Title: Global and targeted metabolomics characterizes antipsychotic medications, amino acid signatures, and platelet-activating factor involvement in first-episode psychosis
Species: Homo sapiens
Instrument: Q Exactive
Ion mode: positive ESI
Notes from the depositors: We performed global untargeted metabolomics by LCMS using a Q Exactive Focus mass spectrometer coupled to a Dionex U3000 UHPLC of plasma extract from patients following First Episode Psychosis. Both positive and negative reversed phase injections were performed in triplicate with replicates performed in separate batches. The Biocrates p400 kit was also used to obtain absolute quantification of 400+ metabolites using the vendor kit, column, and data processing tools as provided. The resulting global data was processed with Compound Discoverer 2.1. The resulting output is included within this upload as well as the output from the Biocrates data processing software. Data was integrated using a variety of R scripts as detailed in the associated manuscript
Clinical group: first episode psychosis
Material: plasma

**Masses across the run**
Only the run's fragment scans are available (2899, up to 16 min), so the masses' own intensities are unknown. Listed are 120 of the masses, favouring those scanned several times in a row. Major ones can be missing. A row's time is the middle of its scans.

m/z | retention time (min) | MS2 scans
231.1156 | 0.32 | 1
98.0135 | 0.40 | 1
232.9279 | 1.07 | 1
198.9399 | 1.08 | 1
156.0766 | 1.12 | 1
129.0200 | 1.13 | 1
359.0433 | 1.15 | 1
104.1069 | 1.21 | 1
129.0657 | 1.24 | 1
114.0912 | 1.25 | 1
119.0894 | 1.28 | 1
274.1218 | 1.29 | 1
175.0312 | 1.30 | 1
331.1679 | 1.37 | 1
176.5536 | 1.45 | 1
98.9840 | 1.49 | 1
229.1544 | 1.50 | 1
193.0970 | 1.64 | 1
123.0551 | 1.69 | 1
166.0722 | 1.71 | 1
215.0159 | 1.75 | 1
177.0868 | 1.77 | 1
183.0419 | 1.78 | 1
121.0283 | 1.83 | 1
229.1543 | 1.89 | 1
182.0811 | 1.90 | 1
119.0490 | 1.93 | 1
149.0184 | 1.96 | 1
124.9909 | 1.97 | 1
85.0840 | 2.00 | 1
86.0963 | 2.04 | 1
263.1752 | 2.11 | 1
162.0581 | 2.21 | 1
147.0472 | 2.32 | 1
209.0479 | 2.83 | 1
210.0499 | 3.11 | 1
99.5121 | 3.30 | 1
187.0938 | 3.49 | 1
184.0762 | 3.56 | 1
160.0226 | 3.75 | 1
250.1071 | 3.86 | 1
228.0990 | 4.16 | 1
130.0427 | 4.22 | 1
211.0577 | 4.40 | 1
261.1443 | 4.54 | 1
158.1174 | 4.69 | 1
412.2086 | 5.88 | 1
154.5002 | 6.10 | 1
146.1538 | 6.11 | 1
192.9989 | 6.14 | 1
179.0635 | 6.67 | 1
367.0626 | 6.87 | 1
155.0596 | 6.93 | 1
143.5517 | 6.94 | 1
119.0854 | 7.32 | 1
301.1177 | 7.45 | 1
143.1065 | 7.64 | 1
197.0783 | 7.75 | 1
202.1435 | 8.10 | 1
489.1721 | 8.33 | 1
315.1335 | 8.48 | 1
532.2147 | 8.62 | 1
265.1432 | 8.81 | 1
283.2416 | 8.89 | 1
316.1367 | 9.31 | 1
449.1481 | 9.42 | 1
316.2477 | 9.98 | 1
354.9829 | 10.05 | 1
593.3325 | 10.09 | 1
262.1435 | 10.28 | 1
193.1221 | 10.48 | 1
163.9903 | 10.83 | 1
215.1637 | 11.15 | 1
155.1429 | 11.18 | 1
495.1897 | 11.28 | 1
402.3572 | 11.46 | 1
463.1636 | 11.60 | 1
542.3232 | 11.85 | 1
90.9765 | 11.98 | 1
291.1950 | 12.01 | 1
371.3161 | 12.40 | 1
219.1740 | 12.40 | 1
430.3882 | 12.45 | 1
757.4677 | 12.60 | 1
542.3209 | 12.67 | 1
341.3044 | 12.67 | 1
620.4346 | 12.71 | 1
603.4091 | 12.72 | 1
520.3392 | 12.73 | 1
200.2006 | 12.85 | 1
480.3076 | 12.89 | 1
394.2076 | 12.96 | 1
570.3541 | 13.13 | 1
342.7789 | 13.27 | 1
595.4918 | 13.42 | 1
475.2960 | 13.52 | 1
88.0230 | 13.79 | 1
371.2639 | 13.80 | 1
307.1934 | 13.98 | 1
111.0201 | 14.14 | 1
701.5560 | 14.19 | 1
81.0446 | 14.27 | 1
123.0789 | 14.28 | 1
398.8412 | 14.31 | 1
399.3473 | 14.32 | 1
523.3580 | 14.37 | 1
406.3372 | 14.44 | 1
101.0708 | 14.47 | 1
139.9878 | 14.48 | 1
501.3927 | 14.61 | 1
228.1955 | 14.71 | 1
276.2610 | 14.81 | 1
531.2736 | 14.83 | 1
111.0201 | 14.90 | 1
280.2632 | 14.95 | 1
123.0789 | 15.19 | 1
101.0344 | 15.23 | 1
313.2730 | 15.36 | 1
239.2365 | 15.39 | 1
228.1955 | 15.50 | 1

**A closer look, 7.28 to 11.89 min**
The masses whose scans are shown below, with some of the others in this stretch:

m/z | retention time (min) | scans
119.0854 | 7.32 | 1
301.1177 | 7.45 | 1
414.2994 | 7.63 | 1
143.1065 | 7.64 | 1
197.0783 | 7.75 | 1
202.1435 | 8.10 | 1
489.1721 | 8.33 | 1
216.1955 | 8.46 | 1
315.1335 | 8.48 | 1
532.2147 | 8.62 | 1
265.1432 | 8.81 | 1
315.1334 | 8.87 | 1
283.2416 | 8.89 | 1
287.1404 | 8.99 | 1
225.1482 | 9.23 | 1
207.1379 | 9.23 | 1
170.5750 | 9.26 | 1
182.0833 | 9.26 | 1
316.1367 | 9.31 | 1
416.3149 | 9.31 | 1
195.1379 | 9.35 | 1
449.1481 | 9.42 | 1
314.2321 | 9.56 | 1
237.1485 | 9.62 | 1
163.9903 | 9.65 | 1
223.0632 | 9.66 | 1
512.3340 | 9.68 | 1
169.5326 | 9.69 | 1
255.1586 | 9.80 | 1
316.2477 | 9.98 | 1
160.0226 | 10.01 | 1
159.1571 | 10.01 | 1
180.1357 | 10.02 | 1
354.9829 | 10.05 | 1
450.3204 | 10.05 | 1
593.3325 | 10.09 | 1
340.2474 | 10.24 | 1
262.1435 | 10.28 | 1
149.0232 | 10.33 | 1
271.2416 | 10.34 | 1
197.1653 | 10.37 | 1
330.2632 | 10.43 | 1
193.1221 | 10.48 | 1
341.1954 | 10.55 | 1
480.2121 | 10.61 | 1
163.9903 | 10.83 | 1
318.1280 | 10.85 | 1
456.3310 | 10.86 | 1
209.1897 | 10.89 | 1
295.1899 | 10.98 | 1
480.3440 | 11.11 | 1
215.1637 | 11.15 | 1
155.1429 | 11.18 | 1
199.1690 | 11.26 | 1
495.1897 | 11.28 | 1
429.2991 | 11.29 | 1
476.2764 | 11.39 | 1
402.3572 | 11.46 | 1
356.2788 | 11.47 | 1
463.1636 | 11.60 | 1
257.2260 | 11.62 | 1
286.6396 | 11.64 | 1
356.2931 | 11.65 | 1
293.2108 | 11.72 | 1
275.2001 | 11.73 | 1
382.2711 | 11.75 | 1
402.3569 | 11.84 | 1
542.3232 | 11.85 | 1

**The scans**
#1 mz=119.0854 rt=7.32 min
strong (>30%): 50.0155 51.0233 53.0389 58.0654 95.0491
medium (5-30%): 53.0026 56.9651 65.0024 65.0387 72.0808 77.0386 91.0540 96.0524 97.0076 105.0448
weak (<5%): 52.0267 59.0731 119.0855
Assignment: Ion formula C9H11+; adduct and structure open. Confidence 0.98.
Assigned peaks:
- m/z 119.0855 C9H11+ precursor
- m/z 91.0540 C7H7+ (C2H4 lost)
- m/z 77.0386 C6H5+ (C3H6 lost)
- m/z 65.0387 C5H5+ (C4H6 lost)
- m/z 53.0389 C4H5+ (C5H6 lost)
- m/z 51.0233 C4H3+ (C5H8 lost)
- m/z 50.0155 C4H2+•

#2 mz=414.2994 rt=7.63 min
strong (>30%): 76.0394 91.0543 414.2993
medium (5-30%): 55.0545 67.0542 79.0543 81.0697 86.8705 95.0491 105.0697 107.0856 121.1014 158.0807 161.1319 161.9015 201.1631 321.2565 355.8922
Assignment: [M+H-2H2O]+ of C26H43NO5; probably Glycoursodeoxycholic acid, CC(CCC(=O)NCC(=O)O)C1CCC2C3C(O)CC4CC(O)CCC4(C)C3CCC12C or a near isomer. Confidence 0.71. Class: Steroids and steroid derivatives.
Assigned peaks:
- m/z 414.2993 C26H40NO3+ precursor
- m/z 321.2565 C24H33+ (C2H7NO3 lost)
- m/z 201.1631 C15H21+
- m/z 161.1319 C12H17+
- m/z 158.0807 C7H12NO3+
- m/z 121.1014 C9H13+
- m/z 107.0856 C8H11+
- m/z 105.0697 C8H9+
- m/z 95.0491 C6H7O+
- m/z 91.0543 C7H7+
- m/z 81.0697 C6H9+
- m/z 79.0543 C6H7+
- m/z 76.0394 C2H6NO2+
- m/z 67.0542 C5H7+
- m/z 55.0545 C4H7+
Candidates, with the chance of each:
- Glycoursodeoxycholic acid, CC(CCC(=O)NCC(=O)O)C1CCC2C3C(O)CC4CC(O)CCC4(C)C3CCC12C as [M+H-2H2O]+, p=0.19
- Glycohyodeoxycholic acid, CC(CCC(=O)NCC(=O)O)C1CCC2C3CC(O)C4CC(O)CCC4(C)C3CCC12C as [M+H-2H2O]+, p=0.11
- CC(CCC(=O)NCC(=O)O)C1CCC2C3CC=C4CC(O)CCC4(C)C3CCC12C as [M+H-H2O]+, p=0.07
- glycodeoxycholic acid, CC(CCC(=O)NCC(=O)O)C1CCC2C3CCC4CC(O)CCC4(C)C3CC(O)C12C as [M+H-2H2O]+, p=0.06
- none of these, p=0.57

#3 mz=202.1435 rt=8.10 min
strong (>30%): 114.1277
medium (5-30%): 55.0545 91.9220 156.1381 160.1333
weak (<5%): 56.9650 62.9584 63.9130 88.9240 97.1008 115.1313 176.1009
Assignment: Likely N-Acetylaminooctanoic acid, CCCCCCC(NC(C)=O)C(=O)O (C10H19NO3, [M+H]+). Confidence 0.72. Class: Carboxylic acids and derivatives.
Assigned peaks:
- m/z 160.1333 C8H18NO2+ (C2H2O lost)
- m/z 156.1381 C9H18NO+ (CH2O2 lost)
- m/z 114.1277 C7H16N+ (C3H4O3 lost)
- m/z 55.0545 C4H7+
Candidates for C10H19NO3 [M+H]+, with the chance of each:
- N-Acetylaminooctanoic acid, CCCCCCC(NC(C)=O)C(=O)O, p=0.72
- none of these, p=0.28

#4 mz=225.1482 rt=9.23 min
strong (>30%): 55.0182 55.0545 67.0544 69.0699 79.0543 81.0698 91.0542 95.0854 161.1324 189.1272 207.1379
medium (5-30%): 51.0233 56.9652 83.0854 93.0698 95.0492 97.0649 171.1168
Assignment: Ion formula C13H21O3+; adduct and structure open. Confidence 1.00.
Assigned peaks:
- m/z 207.1379 C13H19O2+ (H2O lost)
- m/z 189.1272 C13H17O+ (2 H2O lost)
- m/z 171.1168 C13H15+ (3 H2O lost)
- m/z 161.1324 C12H17+ (CH2O2 + H2O lost)
- m/z 97.0649 C6H9O+
- m/z 95.0854 C7H11+
- m/z 95.0492 C6H7O+
- m/z 93.0698 C7H9+
- m/z 91.0542 C7H7+
- m/z 83.0854 C6H11+
- m/z 81.0698 C6H9+
- m/z 79.0543 C6H7+
- m/z 69.0699 C5H9+
- m/z 67.0544 C5H7+
- m/z 55.0545 C4H7+
- m/z 55.0182 C3H3O+
- m/z 51.0233 C4H3+
Candidates for C13H20O3 [M+H]+, with the chance of each:
- 3-non-8-enyloxolane-2,5-dione, C=CCCCCCCCC1CC(=O)OC1=O, p=0.10
- 1-oxacyclotetradec-10-ene-2,14-dione, O=C1CCC=CCCCCCCCC(=O)O1, p=0.08
- none of these, p=0.82

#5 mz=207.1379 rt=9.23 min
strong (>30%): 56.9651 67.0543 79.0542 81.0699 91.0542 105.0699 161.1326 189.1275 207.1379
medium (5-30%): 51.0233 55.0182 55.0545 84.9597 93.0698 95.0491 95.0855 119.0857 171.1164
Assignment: Ion formula C13H19O2+; adduct and structure open. Confidence 0.99.
Assigned peaks:
- m/z 207.1379 C13H19O2+ precursor
- m/z 189.1275 C13H17O+ (H2O lost)
- m/z 171.1164 C13H15+ (2 H2O lost)
- m/z 161.1326 C12H17+ (CH2O2 lost)
- m/z 119.0857 C9H11+ (C4H8O2 lost)
- m/z 105.0699 C8H9+
- m/z 95.0855 C7H11+
- m/z 95.0491 C6H7O+
- m/z 93.0698 C7H9+
- m/z 91.0542 C7H7+
- m/z 81.0699 C6H9+
- m/z 79.0542 C6H7+
- m/z 67.0543 C5H7+
- m/z 55.0545 C4H7+
- m/z 55.0182 C3H3O+
- m/z 51.0233 C4H3+

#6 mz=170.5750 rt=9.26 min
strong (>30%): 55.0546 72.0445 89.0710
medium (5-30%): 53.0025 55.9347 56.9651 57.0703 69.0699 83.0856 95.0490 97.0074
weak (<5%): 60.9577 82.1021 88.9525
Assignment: No confident formula. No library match.

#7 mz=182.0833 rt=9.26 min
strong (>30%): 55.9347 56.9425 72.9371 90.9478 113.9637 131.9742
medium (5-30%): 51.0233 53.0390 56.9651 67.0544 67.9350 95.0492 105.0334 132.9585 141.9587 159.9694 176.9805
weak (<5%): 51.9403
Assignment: Small ions: 95.0492 C6H7O+, 67.0544 C5H7+, 53.0390 C4H5+, 51.0233 C4H3+. No confident formula. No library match.

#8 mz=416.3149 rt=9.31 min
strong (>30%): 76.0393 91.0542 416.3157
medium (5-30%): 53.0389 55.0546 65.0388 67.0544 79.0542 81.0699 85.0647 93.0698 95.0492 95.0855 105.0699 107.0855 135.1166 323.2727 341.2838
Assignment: Ion formula C26H42NO3+; adduct and structure open. Confidence 1.00. Class: Steroids and steroid derivatives.
Assigned peaks:
- m/z 416.3157 C26H42NO3+ precursor
- m/z 341.2838 C24H37O+ (C2H5NO2 lost)
- m/z 323.2727 C24H35+ (C2H7NO3 lost)
- m/z 135.1166 C10H15+
- m/z 107.0855 C8H11+
- m/z 105.0699 C8H9+
- m/z 95.0855 C7H11+
- m/z 95.0492 C6H7O+
- m/z 93.0698 C7H9+
- m/z 91.0542 C7H7+
- m/z 85.0647 C5H9O+
- m/z 81.0699 C6H9+
- m/z 79.0542 C6H7+
- m/z 76.0393 C2H6NO2+
- m/z 67.0544 C5H7+
- m/z 65.0388 C5H5+
- m/z 55.0546 C4H7+
- m/z 53.0389 C4H5+

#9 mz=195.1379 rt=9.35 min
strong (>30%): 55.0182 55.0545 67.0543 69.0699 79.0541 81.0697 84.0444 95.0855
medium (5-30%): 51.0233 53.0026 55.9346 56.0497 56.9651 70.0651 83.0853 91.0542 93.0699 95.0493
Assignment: Small ions: 95.0855 C7H11+, 95.0493 C6H7O+, 93.0699 C7H9+, 91.0542 C7H7+, 83.0853 C6H11+, 81.0697 C6H9+, 79.0541 C6H7+, 69.0699 C5H9+, 67.0543 C5H7+, 55.0545 C4H7+, 55.0182 C3H3O+, 51.0233 C4H3+. No confident formula. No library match.

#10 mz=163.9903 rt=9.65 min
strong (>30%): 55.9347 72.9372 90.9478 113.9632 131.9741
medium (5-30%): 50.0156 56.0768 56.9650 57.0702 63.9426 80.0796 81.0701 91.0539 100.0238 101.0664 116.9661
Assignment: Reads as inorganic or metal-containing ion. Confidence 0.80.

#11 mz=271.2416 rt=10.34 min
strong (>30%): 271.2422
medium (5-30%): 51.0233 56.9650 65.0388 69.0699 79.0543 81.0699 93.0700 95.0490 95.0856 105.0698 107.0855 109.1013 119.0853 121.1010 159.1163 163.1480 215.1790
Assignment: Ion formula C20H31+; adduct and structure open. Confidence 1.00.
Assigned peaks:
- m/z 271.2422 C20H31+ precursor
- m/z 215.1790 C16H23+ (C4H8 lost)
- m/z 163.1480 C12H19+
- m/z 159.1163 C12H15+
- m/z 121.1010 C9H13+
- m/z 119.0853 C9H11+
- m/z 109.1013 C8H13+
- m/z 107.0855 C8H11+
- m/z 105.0698 C8H9+
- m/z 95.0856 C7H11+
- m/z 93.0700 C7H9+
- m/z 81.0699 C6H9+
- m/z 79.0543 C6H7+
- m/z 69.0699 C5H9+
- m/z 65.0388 C5H5+
- m/z 51.0233 C4H3+

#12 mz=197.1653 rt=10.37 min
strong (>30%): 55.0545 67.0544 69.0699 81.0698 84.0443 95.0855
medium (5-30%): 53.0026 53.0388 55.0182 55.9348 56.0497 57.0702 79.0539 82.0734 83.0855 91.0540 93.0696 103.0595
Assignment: Best ion formula, uncertain: C11H21N2O+. Confidence 0.88.
Assigned peaks:
- m/z 95.0855 C7H11+
- m/z 93.0696 C7H9+
- m/z 91.0540 C7H7+
- m/z 84.0443 C4H6NO+
- m/z 83.0855 C6H11+
- m/z 81.0698 C6H9+
- m/z 79.0539 C6H7+
- m/z 69.0699 C5H9+
- m/z 67.0544 C5H7+
- m/z 57.0702 C4H9+
- m/z 56.0497 C3H6N+
- m/z 55.0545 C4H7+
- m/z 55.0182 C3H3O+
- m/z 53.0388 C4H5+
- m/z 53.0026 C3HO+

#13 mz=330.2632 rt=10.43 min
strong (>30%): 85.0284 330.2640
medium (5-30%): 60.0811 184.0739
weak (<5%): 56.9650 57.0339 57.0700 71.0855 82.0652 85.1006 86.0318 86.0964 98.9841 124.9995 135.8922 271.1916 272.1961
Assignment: [M+H]+ of CAR 11:0, C18H35NO4 (rule-based lipid annotation). The spectrum gives chain length, not branching or attachment site.
Assigned peaks:
- m/z 330.2640 C18H36NO4+ precursor
- m/z 85.0284 C4H5O2+
- m/z 60.0811 C3H10N+

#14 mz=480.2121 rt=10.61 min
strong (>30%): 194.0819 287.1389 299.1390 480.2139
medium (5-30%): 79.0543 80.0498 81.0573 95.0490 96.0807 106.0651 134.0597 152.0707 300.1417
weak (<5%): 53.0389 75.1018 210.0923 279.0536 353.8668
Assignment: C26H30N3O6+; most likely C26H29N3O6 as [M+H]+. No structure assigned. Confidence 0.89. Class: Tetrapyrroles and derivatives.
Assigned peaks:
- m/z 480.2139 C26H30N3O6+ precursor
- m/z 299.1390 C17H19N2O3+
- m/z 287.1389 C16H19N2O3+
- m/z 194.0819 C10H12NO3+
- m/z 152.0707 C8H10NO2+
- m/z 134.0597 C8H8NO+
- m/z 106.0651 C7H8N+
- m/z 96.0807 C6H10N+
- m/z 95.0490 C6H7O+
- m/z 80.0498 C5H6N+
- m/z 79.0543 C6H7+
- m/z 53.0389 C4H5+
Candidates for C26H29N3O6 [M+H]+, with the chance of each:
- C=CC1=C(C)C(=Cc2[nH]c(Cc3[nH]c(C=O)c(C)c3CCC(=O)O)c(CCC(=O)O)c2C)NC1=O, p=0.22
- C=CC1=C(C)C(=O)NC1=Cc1[nH]c(Cc2[nH]c(C=O)c(C)c2CCC(=O)O)c(CCC(=O)O)c1C, p=0.18
- none of these, p=0.60

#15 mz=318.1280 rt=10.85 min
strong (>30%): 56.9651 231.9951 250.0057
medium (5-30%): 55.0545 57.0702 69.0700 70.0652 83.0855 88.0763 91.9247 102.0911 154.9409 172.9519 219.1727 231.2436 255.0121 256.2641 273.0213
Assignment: Small ions: 102.0911 C5H12NO+, 88.0763 C4H10NO+, 83.0855 C6H11+, 70.0652 C4H8N+, 69.0700 C5H9+, 57.0702 C4H9+, 55.0545 C4H7+. No confident formula. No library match.

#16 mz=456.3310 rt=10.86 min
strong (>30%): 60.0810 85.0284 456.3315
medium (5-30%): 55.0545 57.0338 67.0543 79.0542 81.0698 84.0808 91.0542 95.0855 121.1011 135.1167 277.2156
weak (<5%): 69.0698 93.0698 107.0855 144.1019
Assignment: Fragments are those of a acylcarnitine. Mass fits CAR 18:2;O2, C25H45NO6, as [M+H]+. Only the carbons, unsaturation and extra oxygens of the chain are known.
Assigned peaks:
- m/z 456.3315 C25H46NO6+ precursor
- m/z 277.2156 C18H29O2+
- m/z 144.1019 C7H14NO2+
- m/z 135.1167 C10H15+
- m/z 121.1011 C9H13+
- m/z 107.0855 C8H11+
- m/z 95.0855 C7H11+
- m/z 93.0698 C7H9+
- m/z 91.0542 C7H7+
- m/z 85.0284 C4H5O2+
- m/z 84.0808 C5H10N+
- m/z 81.0698 C6H9+
- m/z 79.0542 C6H7+
- m/z 69.0698 C5H9+
- m/z 67.0543 C5H7+
- m/z 60.0810 C3H10N+
- m/z 57.0338 C3H5O+
- m/z 55.0545 C4H7+

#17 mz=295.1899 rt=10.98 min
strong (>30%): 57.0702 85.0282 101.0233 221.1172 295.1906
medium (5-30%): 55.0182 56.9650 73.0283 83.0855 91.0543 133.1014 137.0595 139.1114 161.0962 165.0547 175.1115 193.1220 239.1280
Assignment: C17H27O4+; most likely C17H26O4 as [M+H]+. No structure assigned. Confidence 0.84.
Assigned peaks:
- m/z 295.1906 C17H27O4+ precursor
- m/z 239.1280 C13H19O4+ (C4H8 lost)
- m/z 221.1172 C13H17O3+ (C4H10O lost)
- m/z 193.1220 C12H17O2+
- m/z 175.1115 C12H15O+
- m/z 165.0547 C9H9O3+
- m/z 161.0962 C11H13O+
- m/z 139.1114 C9H15O+
- m/z 137.0595 C8H9O2+
- m/z 133.1014 C10H13+
- m/z 101.0233 C4H5O3+
- m/z 91.0543 C7H7+
- m/z 85.0282 C4H5O2+
- m/z 83.0855 C6H11+
- m/z 73.0283 C3H5O2+
- m/z 57.0702 C4H9+
- m/z 55.0182 C3H3O+

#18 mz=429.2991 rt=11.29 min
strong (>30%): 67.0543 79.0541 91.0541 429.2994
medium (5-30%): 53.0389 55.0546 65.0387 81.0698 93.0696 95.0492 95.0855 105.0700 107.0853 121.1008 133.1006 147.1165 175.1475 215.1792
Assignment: Ion formula C27H41O4+; adduct and structure open. Confidence 0.98.
Assigned peaks:
- m/z 429.2994 C27H41O4+ precursor
- m/z 215.1792 C16H23+
- m/z 175.1475 C13H19+
- m/z 147.1165 C11H15+
- m/z 133.1006 C10H13+
- m/z 121.1008 C9H13+
- m/z 107.0853 C8H11+
- m/z 105.0700 C8H9+
- m/z 95.0855 C7H11+
- m/z 95.0492 C6H7O+
- m/z 93.0696 C7H9+
- m/z 91.0541 C7H7+
- m/z 81.0698 C6H9+
- m/z 79.0541 C6H7+
- m/z 67.0543 C5H7+
- m/z 65.0387 C5H5+
- m/z 55.0546 C4H7+
- m/z 53.0389 C4H5+

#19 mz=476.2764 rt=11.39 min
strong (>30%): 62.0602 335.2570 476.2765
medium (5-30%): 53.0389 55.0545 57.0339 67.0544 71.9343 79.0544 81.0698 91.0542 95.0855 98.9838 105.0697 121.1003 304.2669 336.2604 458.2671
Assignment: Fragments are those of a lysophosphatidylethanolamine. Mass fits LPE 18:3, C23H42NO7P, as [M+H]+.
Assigned peaks:
- m/z 476.2765 C23H43NO7P+ precursor
- m/z 458.2671 C23H41NO6P+ (H2O lost)
- m/z 335.2570 C21H35O3+
- m/z 121.1003 C9H13+
- m/z 105.0697 C8H9+
- m/z 98.9838 H4O4P+
- m/z 95.0855 C7H11+
- m/z 91.0542 C7H7+
- m/z 81.0698 C6H9+
- m/z 79.0544 C6H7+
- m/z 67.0544 C5H7+
- m/z 62.0602 C2H8NO+
- m/z 57.0339 C3H5O+
- m/z 55.0545 C4H7+
- m/z 53.0389 C4H5+

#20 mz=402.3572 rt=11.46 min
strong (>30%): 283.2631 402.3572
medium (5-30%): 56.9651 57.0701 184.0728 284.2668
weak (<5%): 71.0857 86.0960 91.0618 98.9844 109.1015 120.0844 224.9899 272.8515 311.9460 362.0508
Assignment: [M]+ of C23H48NO4; a weak lead is 2-hexadecanoyloxyethyl-bis(2-hydroxyethyl)-methylazanium, CCCCCCCCCCCCCCCC(=O)OCC[N+](C)(CCO)CCO or something close to it. Confidence 0.67.
Assigned peaks:
- m/z 402.3572 C23H48NO4+ precursor
- m/z 283.2631 C18H35O2+
- m/z 86.0960 C5H12N+
- m/z 57.0701 C4H9+

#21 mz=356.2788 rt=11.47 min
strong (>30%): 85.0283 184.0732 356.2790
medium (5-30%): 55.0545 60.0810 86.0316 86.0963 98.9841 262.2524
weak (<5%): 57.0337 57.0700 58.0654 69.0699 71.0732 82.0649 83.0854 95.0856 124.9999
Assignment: Level 3: CAR 13:1 | C20H37NO4 | [M+H]+.
Assigned peaks:
- m/z 356.2790 C20H38NO4+ precursor
- m/z 262.2524 C18H32N+ (C2H6O4 lost)
- m/z 86.0963 C5H12N+
- m/z 85.0283 C4H5O2+
- m/z 60.0810 C3H10N+
- m/z 57.0337 C3H5O+
- m/z 55.0545 C4H7+

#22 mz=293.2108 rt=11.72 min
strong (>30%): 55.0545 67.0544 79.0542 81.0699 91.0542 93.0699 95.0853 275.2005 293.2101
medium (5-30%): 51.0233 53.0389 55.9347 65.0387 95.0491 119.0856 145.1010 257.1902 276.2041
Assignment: Ion formula C18H29O3+; adduct and structure open. Confidence 1.00. Class: Fatty Acyls.
Assigned peaks:
- m/z 293.2101 C18H29O3+ precursor
- m/z 275.2005 C18H27O2+ (H2O lost)
- m/z 257.1902 C18H25O+ (2 H2O lost)
- m/z 145.1010 C11H13+
- m/z 119.0856 C9H11+
- m/z 95.0853 C7H11+
- m/z 95.0491 C6H7O+
- m/z 93.0699 C7H9+
- m/z 91.0542 C7H7+
- m/z 81.0699 C6H9+
- m/z 79.0542 C6H7+
- m/z 67.0544 C5H7+
- m/z 65.0387 C5H5+
- m/z 55.0545 C4H7+
- m/z 53.0389 C4H5+
- m/z 51.0233 C4H3+

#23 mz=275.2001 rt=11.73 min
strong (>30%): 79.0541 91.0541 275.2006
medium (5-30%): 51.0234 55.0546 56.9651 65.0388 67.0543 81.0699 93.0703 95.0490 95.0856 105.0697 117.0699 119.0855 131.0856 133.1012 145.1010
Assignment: Ion formula C18H27O2+; adduct and structure open. This ion alone may not settle the call. Confidence 0.98.
Assigned peaks:
- m/z 275.2006 C18H27O2+ precursor
- m/z 145.1010 C11H13+
- m/z 133.1012 C10H13+
- m/z 131.0856 C10H11+
- m/z 119.0855 C9H11+
- m/z 117.0699 C9H9+
- m/z 105.0697 C8H9+
- m/z 95.0856 C7H11+
- m/z 95.0490 C6H7O+
- m/z 93.0703 C7H9+
- m/z 91.0541 C7H7+
- m/z 81.0699 C6H9+
- m/z 79.0541 C6H7+
- m/z 67.0543 C5H7+
- m/z 65.0388 C5H5+
- m/z 55.0546 C4H7+
- m/z 51.0234 C4H3+

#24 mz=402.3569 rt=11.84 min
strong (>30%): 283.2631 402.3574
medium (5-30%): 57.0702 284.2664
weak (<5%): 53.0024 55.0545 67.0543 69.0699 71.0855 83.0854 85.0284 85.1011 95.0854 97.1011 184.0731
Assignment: Ion formula C23H48NO4+; adduct and structure open. Confidence 0.99.
Assigned peaks:
- m/z 402.3574 C23H48NO4+ precursor
- m/z 283.2631 C18H35O2+
- m/z 71.0855 C5H11+
- m/z 57.0702 C4H9+
Candidates for C23H48NO4 [M]+, with the chance of each:
- 2-hexadecanoyloxyethyl-bis(2-hydroxyethyl)-methylazanium, CCCCCCCCCCCCCCCC(=O)OCC[N+](C)(CCO)CCO, p=0.37
- none of these, p=0.63

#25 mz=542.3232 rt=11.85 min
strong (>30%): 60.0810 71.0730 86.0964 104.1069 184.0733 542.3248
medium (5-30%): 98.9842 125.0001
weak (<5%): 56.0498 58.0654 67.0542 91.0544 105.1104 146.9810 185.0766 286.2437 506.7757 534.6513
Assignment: Ion formula C28H49NO7P+; adduct and structure open. Confidence 1.00. Class: Glycerophospholipids.
Assigned peaks:
- m/z 542.3248 C28H49NO7P+ precursor
- m/z 184.0733 C5H15NO4P+
- m/z 125.0001 C2H6O4P+
- m/z 104.1069 C5H14NO+
- m/z 98.9842 H4O4P+
- m/z 86.0964 C5H12N+
- m/z 67.0542 C5H7+
- m/z 60.0810 C3H10N+

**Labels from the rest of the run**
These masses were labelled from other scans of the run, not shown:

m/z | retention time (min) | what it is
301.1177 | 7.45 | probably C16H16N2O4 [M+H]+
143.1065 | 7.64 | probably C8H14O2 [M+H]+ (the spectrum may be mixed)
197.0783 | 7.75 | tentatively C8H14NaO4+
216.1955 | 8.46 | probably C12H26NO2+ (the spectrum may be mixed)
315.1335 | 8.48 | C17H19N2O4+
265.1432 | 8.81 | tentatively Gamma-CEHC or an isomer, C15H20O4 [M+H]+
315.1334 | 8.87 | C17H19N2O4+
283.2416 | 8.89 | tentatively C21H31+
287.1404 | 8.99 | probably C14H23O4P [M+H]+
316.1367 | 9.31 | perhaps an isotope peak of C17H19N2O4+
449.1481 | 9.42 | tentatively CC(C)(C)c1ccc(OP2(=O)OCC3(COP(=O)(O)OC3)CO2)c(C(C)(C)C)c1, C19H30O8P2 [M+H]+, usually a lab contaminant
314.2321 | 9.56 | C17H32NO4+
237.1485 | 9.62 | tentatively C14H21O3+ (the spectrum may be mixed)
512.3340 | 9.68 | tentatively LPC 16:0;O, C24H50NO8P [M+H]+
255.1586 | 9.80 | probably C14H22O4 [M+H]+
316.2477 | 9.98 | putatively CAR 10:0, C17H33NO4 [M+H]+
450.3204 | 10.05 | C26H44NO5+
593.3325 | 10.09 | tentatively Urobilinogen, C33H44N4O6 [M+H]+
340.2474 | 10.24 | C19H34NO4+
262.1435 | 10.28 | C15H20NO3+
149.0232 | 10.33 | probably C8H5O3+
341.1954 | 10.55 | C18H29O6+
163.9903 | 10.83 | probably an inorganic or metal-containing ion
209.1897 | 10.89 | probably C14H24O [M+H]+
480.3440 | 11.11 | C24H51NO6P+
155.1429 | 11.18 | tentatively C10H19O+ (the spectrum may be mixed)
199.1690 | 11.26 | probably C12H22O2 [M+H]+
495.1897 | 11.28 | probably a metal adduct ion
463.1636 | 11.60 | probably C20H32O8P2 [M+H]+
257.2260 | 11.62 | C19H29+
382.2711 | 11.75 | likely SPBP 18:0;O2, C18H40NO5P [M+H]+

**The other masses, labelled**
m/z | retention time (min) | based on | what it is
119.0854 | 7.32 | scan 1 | C9H11+
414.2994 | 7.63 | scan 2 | likely Glycoursodeoxycholic acid or an isomer, C26H43NO5 [M+H-2H2O]+
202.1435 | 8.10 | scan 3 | likely N-Acetylaminooctanoic acid, C10H19NO3 [M+H]+
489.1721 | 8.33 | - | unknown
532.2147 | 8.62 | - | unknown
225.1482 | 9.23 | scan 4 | C13H21O3+
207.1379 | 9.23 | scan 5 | C13H19O2+
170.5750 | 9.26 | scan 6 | unknown
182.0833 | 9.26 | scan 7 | unknown
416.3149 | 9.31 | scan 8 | C26H42NO3+
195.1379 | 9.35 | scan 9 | unknown
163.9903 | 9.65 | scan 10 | probably an inorganic or metal-containing ion
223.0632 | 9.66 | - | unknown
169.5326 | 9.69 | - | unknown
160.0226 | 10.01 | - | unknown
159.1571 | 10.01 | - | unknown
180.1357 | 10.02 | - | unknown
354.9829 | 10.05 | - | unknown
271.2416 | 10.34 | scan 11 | C20H31+
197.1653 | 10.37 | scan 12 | tentatively C11H21N2O+
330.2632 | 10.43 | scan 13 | CAR 11:0, C18H35NO4 [M+H]+
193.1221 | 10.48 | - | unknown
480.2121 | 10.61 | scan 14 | probably C26H29N3O6 [M+H]+
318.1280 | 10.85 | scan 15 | unknown
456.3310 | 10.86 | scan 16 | CAR 18:2;O2, C25H45NO6 [M+H]+
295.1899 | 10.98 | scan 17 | probably C17H26O4 [M+H]+
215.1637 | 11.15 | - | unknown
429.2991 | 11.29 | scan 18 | C27H41O4+
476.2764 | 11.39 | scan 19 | LPE 18:3, C23H42NO7P [M+H]+
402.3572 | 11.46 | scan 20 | tentatively 2-hexadecanoyloxyethyl-bis(2-hydroxyethyl)-methylazanium or an isomer, C23H48NO4 [M]+, usually a lab contaminant
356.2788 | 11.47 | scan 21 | CAR 13:1, C20H37NO4 [M+H]+
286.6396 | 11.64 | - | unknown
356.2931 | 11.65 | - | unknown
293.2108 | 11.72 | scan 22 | C18H29O3+
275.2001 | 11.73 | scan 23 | probably C18H27O2+
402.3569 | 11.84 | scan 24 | C23H48NO4+
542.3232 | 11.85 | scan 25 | C28H49NO7P+